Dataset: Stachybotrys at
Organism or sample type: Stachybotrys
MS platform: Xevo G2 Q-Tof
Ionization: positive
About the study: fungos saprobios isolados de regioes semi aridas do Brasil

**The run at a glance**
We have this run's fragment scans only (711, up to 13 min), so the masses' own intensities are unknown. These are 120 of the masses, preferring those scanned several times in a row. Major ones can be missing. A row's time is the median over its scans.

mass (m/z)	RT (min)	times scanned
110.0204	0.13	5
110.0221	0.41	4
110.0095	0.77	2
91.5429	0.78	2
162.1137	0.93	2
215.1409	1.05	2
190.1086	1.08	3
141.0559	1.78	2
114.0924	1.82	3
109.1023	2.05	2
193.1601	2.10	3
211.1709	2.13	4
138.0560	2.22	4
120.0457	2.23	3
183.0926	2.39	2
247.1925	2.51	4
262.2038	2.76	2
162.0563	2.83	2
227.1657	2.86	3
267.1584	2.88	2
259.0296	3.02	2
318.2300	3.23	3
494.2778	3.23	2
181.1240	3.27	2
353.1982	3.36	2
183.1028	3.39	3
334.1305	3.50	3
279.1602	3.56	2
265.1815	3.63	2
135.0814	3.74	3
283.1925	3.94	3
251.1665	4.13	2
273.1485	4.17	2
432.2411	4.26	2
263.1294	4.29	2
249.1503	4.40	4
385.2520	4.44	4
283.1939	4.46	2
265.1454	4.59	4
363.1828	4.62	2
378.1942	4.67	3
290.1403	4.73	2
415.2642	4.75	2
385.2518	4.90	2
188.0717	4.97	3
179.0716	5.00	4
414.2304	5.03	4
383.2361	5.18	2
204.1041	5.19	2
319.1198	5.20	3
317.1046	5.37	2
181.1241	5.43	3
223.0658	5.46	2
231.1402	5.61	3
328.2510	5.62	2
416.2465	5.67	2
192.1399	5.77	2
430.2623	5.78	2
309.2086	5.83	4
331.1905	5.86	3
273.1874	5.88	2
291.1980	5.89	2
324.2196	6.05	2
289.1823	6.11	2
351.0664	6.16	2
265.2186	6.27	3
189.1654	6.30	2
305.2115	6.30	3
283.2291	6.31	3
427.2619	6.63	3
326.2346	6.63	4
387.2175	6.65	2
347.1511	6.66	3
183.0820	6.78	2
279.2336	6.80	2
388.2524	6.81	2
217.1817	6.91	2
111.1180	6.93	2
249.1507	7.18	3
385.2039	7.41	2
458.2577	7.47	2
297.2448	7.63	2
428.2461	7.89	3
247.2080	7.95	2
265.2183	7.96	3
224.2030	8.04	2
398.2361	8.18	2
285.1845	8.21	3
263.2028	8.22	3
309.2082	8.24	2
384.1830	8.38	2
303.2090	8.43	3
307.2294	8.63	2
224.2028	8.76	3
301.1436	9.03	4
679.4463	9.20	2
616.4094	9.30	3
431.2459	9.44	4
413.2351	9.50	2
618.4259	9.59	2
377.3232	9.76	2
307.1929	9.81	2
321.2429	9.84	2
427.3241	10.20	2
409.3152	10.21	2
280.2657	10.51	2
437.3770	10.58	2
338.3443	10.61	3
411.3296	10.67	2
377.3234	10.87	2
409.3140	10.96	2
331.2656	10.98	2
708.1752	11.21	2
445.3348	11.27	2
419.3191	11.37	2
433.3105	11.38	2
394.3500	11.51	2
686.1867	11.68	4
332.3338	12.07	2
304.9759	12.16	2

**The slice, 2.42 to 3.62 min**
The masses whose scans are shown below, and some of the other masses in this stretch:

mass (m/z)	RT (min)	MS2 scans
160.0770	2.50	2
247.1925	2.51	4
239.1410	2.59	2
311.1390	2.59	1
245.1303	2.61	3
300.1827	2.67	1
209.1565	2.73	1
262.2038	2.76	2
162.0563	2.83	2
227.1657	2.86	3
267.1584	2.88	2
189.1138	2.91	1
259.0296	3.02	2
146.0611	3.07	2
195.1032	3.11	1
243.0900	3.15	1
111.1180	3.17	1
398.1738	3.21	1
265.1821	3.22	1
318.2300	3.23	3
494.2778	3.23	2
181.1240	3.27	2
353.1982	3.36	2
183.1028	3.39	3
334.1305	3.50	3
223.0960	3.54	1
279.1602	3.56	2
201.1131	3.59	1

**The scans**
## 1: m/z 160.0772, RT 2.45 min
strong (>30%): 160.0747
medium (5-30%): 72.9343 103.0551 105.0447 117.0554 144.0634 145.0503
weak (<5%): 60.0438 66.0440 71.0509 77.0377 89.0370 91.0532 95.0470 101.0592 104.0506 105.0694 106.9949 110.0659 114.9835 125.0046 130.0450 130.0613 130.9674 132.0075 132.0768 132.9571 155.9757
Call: Ion C10H10NO+, likely [M+H]+ of C10H9NO; structure open.

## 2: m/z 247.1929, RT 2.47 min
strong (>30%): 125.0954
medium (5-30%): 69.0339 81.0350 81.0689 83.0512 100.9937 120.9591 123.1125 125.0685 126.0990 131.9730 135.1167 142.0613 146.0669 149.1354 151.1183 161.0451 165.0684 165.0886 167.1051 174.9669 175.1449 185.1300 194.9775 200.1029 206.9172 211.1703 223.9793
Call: Ion formula probably C13H27O4+.
Fragment ions: 69.0339: C4H5O+; 81.0689: C6H9+; 125.0954: C8H13O+; 135.1167: C10H15+
Structure candidates for C13H26O4 [M+H]+, most likely first: 10% 9-(oxolan-2-yl)nonane-1,4,7-triol, OCCCC(O)CCC(O)CCC1CCCO1; 5% 3,13-dihydroxytridecanoic acid, O=C(O)CC(O)CCCCCCCCCCO; 85% not listed

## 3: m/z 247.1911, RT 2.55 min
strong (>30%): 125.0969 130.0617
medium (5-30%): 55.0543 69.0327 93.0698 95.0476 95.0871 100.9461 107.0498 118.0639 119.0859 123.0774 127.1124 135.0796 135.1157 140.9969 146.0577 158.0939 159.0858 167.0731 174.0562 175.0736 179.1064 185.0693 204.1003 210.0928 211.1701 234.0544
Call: Ion formula probably C13H27O4+. This scan alone may not settle the call.

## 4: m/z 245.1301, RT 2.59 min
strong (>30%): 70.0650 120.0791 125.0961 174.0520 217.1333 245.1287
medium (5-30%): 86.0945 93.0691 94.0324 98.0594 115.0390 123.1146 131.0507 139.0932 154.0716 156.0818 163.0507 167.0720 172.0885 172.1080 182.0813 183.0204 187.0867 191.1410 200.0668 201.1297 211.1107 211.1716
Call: Ion formula C14H17N2O2+; adduct and structure open. Much of the strong signal is not assigned to this ion.

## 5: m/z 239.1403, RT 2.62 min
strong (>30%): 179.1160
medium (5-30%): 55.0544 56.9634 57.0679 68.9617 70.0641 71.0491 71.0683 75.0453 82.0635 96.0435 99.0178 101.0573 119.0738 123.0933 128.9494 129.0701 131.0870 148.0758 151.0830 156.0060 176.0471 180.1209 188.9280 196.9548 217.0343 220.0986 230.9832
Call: Mass differences fit C2H4O2 to 179.1160. Small ions: 129.0701 C10H9+, 55.0544 C4H7+.

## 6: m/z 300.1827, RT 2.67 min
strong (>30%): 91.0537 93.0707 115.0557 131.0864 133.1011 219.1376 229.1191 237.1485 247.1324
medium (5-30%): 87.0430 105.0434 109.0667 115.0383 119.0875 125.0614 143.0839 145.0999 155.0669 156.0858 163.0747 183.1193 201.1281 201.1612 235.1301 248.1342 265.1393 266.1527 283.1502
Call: Ion C15H26NO5+, likely [M+NH4]+ of C15H22O5; structure open.
Fragment ions: 87.0430: C4H7O2+; 91.0537: C7H7+; 93.0707: C7H9+; 115.0383: C5H7O3+ loss of C10H19NO2; 131.0864: C10H11+; 133.1011: C10H13+ loss of C5H13NO5; 145.0999: C11H13+; 163.0747: C10H11O2+; 201.1281: C14H17O+; 219.1376: C14H19O2+; 237.1485: C14H21O3+ loss of CH5NO2; 247.1324: C15H19O3+ loss of 2 H2O + NH3
Structure candidates for C15H22O5 [M+NH4]+, most likely first: 37% artemisinin, CC1CCC2C(C)C(=O)OC3OC4(C)CCC1C32OO4; 7% 3,4-dimethyl-5-carboxypropyl-2-furanpentanoic acid, Cc1c(CCCCC(=O)O)oc(CCCC(=O)O)c1C; 5% CC(C=CC1(O)C2(C)COC1(C)CC(O)C2)=CC(=O)O; 51% not listed

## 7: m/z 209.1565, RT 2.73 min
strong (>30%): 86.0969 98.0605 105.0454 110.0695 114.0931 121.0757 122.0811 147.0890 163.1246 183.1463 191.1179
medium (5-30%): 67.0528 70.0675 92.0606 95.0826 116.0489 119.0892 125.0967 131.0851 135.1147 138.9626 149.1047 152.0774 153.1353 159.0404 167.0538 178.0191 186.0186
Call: No annotation.

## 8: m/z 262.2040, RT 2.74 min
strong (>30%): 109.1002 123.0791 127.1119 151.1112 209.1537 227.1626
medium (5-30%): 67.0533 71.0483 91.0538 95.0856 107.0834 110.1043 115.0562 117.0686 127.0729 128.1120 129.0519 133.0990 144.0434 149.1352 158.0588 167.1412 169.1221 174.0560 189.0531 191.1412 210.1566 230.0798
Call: Ion C13H28NO4+, likely [M+NH4]+ of C13H24O4; structure open.
Fragment ions: 67.0533: C5H7+; 71.0483: C4H7O+ loss of C9H21NO3; 91.0538: C7H7+; 95.0856: C7H11+; 109.1002: C8H13+; 117.0686: C9H9+; 123.0791: C8H11O+; 127.1119: C8H15O+ loss of C5H13NO3; 151.1112: C10H15O+; 169.1221: C10H17O2+; 209.1537: C13H21O2+ loss of 2 H2O + NH3; 227.1626: C13H23O3+ loss of H2O + NH3
Structure candidates for C13H24O4 [M+NH4]+, most likely first: 10% CC(=O)CCC(O)C1(C)CCC(C(C)(C)O)O1; 90% not listed

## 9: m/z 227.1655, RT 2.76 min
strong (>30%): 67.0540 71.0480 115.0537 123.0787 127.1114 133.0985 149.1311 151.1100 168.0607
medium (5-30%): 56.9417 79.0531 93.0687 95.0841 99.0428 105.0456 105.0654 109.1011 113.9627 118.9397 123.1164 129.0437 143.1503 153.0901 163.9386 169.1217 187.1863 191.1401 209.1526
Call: Ion formula C13H23O3+; adduct and structure open. Much of the strong signal is not assigned to this ion.

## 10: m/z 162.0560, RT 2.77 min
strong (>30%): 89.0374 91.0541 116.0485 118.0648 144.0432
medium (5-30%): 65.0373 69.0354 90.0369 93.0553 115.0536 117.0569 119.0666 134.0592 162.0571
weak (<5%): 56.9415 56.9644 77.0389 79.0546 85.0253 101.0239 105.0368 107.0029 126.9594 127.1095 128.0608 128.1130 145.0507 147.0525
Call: Formula C9H7NO2, ion [M+H]+. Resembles Indole-3-carboxylic acid (O=C(O)c1c[nH]c2ccccc12) but not peak for peak; possibly an isomer. Belongs to Indoles and derivatives.
Fragment ions: 89.0374: C7H5+ loss of C2H3NO2; 91.0541: C7H7+ loss of C2HNO2; 116.0485: C8H6N+ loss of CH2O2; 117.0569: C8H7N+•; 118.0648: C8H8N+ loss of CO2; 144.0432: C9H6NO+ loss of H2O

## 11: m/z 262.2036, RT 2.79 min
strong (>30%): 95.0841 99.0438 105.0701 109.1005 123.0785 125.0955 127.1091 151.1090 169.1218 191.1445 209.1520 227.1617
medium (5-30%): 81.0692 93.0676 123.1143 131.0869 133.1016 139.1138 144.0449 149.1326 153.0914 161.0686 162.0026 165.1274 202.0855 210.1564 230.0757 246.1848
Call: Ion formula probably C13H28NO4+.

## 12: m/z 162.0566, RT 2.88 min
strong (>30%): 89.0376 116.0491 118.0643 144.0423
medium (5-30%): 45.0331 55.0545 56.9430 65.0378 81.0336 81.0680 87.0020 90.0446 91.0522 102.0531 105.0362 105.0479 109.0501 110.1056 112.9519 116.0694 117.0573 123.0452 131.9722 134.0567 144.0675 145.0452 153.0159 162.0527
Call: Ion C9H8NO2+, likely [M+H]+ of C9H7NO2; structure open.
Fragment ions: 65.0378: C5H5+ loss of C4H3NO2; 81.0336: C5H5O+ loss of C4H3NO; 89.0376: C7H5+ loss of C2H3NO2; 116.0491: C8H6N+ loss of CH2O2; 117.0573: C8H7N+•; 118.0643: C8H8N+ loss of CO2; 162.0527: C9H8NO2+ precursor
Structure candidates for C9H7NO2 [M+H]+, most likely first: 13% Indole-3-carboxylic acid, O=C(O)c1c[nH]c2ccccc12; 4% 1H-cyclopenta[b]pyridine-4-carboxylic acid, O=C(O)c1cc[nH]c2cccc1-2; 4% 1H-cyclopenta[b]pyridine-3-carboxylic acid, O=C(O)c1c[nH]c2cccc-2c1; 79% not listed

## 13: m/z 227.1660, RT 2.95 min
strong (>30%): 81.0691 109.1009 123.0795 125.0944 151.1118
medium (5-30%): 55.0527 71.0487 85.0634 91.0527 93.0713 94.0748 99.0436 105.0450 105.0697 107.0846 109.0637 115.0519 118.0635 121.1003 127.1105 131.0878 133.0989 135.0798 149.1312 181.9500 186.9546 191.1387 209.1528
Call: Ion formula C13H23O3+; adduct and structure open.
Fragment ions: 71.0487: C4H7O+ loss of C9H16O2; 81.0691: C6H9+ loss of C7H14O3; 99.0436: C5H7O2+ loss of C8H16O; 105.0697: C8H9+; 107.0846: C8H11+ loss of C5H12O3; 109.0637: C7H9O+ loss of C6H14O2; 109.1009: C8H13+ loss of C5H10O3; 121.1003: C9H13+ loss of C4H10O3; 123.0795: C8H11O+ loss of C5H12O2; 127.1105: C8H15O+ loss of C5H8O2; 149.1312: C11H17+ loss of C2H6O3; 151.1118: C10H15O+ loss of C3H8O2; 209.1528: C13H21O2+ loss of H2O

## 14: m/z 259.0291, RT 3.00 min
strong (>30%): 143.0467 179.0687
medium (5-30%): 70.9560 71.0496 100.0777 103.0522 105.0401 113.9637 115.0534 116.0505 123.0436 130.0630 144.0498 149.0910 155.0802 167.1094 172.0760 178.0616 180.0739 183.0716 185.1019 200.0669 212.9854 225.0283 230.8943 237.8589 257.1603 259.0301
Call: Ion formula probably C10H11O6S+. Much of the strong signal is not assigned to this ion.

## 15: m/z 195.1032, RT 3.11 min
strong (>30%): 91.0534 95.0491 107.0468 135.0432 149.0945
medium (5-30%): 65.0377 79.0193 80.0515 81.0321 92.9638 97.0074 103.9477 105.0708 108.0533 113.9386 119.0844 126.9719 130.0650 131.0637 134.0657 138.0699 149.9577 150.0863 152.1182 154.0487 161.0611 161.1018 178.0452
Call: Ion C11H15O3+, likely [M+H]+ of C11H14O3; structure open. Much of the strong signal is not assigned to this ion.

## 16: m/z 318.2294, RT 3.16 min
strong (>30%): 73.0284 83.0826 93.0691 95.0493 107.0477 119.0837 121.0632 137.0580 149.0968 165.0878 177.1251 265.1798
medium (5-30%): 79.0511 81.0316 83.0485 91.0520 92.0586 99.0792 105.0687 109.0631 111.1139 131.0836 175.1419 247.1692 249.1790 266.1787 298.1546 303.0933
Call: Ion formula probably C16H32NO5+. This scan alone may not settle the call. Much of the strong signal is not assigned to this ion.

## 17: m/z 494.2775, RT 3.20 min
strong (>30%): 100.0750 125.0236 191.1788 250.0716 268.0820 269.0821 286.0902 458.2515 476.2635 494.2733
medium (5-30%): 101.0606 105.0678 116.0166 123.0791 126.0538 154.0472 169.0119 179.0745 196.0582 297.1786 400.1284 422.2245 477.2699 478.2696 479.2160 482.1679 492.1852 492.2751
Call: Ranked ion formulas (unconfirmed): C26H40NO8+, score 0.62; C24H41NNaO8+, score 0.10. If C26H40NO8+: assigned product ions: 476.2635 C26H38NO7+, 458.2515 C26H36NO6+, 286.0902 C12H16NO7+, 268.0820 C12H14NO6+, 250.0716 C12H12NO5+, 191.1788 C14H23+, 169.0119 C7H5O5+, 126.0538 C6H8NO2+, 125.0236 C6H5O3+, 123.0791 C8H11O+, 101.0606 C5H9O2+, 100.0750 C5H10NO+. Mass differences fit H2O to 476.2635, 2 H2O to 458.2515.

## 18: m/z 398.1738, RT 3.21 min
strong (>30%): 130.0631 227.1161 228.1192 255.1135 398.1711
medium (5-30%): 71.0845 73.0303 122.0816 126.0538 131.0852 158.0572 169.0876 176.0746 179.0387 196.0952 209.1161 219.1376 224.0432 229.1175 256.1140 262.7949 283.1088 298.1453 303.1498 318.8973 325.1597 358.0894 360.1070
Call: Ion C21H24N3O5+, likely [M+H]+ of C21H23N3O5; structure open. Likely class: Carboxylic acids and derivatives. This scan alone may not settle the call.
Fragment ions: 71.0845: C5H11+; 122.0816: C4H12NO3+; 126.0538: C6H8NO2+; 131.0852: C10H11+; 169.0876: C12H11N+•; 196.0952: C10H14NO3+; 209.1161: C12H17O3+ loss of C9H7N3O2; 219.1376: C14H19O2+ loss of C7H5N3O3; 224.0432: C9H8N2O5+•; 227.1161: C14H15N2O+ loss of C7H9NO4; 229.1175: C10H17N2O4+ loss of C11H7NO; 255.1135: C15H15N2O2+ loss of C6H9NO3; 283.1088: C16H15N2O3+ loss of C5H9NO2; 303.1498: C20H19N2O+ loss of CH5NO4; 398.1711: C21H24N3O5+ precursor

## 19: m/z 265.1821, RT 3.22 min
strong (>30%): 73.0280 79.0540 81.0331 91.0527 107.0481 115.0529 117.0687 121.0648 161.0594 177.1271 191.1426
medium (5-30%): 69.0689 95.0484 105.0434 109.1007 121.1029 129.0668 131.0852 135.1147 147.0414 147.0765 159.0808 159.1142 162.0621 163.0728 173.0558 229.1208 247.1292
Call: Ion formula C16H25O3+; adduct and structure open.

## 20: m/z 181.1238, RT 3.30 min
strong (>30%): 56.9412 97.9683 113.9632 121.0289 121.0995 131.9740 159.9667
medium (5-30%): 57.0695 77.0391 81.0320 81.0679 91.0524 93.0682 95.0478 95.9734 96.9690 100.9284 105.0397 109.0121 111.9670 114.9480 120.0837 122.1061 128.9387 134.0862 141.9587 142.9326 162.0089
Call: Ion C11H17O2+, likely [M+H]+ of C11H16O2; structure open. Much of the strong signal is not assigned to this ion.

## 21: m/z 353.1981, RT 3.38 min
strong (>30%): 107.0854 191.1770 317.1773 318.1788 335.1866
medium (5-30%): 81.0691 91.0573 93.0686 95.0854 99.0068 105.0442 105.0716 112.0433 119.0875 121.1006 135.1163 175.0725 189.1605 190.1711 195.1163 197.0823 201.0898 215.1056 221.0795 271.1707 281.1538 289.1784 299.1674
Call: Ion formula probably C17H30NaO6+. The call may need more than this one scan.
Fragment ions: 81.0691: C6H9+; 93.0686: C7H9+; 95.0854: C7H11+; 99.0068: C4H3O3+; 107.0854: C8H11+; 121.1006: C9H13+; 135.1163: C10H15+; 175.0725: C9H12NaO2+ loss of C8H18O4; 190.1711: C14H22+•; 195.1163: C15H15+; 215.1056: C14H15O2+; 221.0795: C10H14NaO4+ loss of C7H16O2; 289.1784: C16H26NaO3+ loss of CH2O2 + H2O

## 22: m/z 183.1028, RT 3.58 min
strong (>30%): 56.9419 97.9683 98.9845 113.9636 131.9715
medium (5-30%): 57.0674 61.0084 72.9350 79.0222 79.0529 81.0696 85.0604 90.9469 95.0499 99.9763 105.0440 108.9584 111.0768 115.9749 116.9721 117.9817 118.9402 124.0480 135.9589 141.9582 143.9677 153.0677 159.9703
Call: Ion formula probably C10H15O3+. Much of the strong signal is not assigned to this ion.

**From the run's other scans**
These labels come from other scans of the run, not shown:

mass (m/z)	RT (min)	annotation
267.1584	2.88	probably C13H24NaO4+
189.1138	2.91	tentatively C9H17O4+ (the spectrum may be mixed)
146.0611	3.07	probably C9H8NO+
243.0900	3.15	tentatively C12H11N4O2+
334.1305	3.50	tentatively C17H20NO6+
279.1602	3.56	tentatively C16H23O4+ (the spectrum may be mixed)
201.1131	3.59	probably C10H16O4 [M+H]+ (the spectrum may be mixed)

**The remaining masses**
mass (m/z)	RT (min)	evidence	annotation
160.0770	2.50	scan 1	probably C10H9NO [M+H]+
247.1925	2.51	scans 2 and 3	tentatively C13H27O4+
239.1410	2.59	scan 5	unlabelled
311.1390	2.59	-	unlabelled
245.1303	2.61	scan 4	probably C14H17N2O2+ (the spectrum may be mixed)
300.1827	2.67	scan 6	probably C15H22O5 [M+NH4]+
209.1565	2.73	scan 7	unlabelled
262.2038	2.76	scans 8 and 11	probably C13H24O4 [M+NH4]+
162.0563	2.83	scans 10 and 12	tentatively Indole-3-carboxylic acid or an isomer, C9H7NO2 [M+H]+
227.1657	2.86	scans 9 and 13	probably C13H23O3+ (the spectrum may be mixed)
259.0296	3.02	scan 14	tentatively C10H11O6S+ (the spectrum may be mixed)
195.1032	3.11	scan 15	probably C11H14O3 [M+H]+ (the spectrum may be mixed)
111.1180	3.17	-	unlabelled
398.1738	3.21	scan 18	probably C21H23N3O5 [M+H]+
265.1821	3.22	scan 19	probably C16H25O3+
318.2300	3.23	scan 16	tentatively C16H32NO5+ (the spectrum may be mixed)
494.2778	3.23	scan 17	unlabelled
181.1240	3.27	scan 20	probably C11H16O2 [M+H]+ (the spectrum may be mixed)
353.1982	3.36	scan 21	tentatively C17H30NaO6+
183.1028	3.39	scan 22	tentatively C10H15O3+ (the spectrum may be mixed)
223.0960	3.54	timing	probably [M+Na]+ of the molecule that gives 201.1131 (C10H16O4)

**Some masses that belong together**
- At 3.59 min, 2 masses probably come from one molecule, C10H16O4: 201.1131 [M+H]+ and 223.0960 [M+Na]+.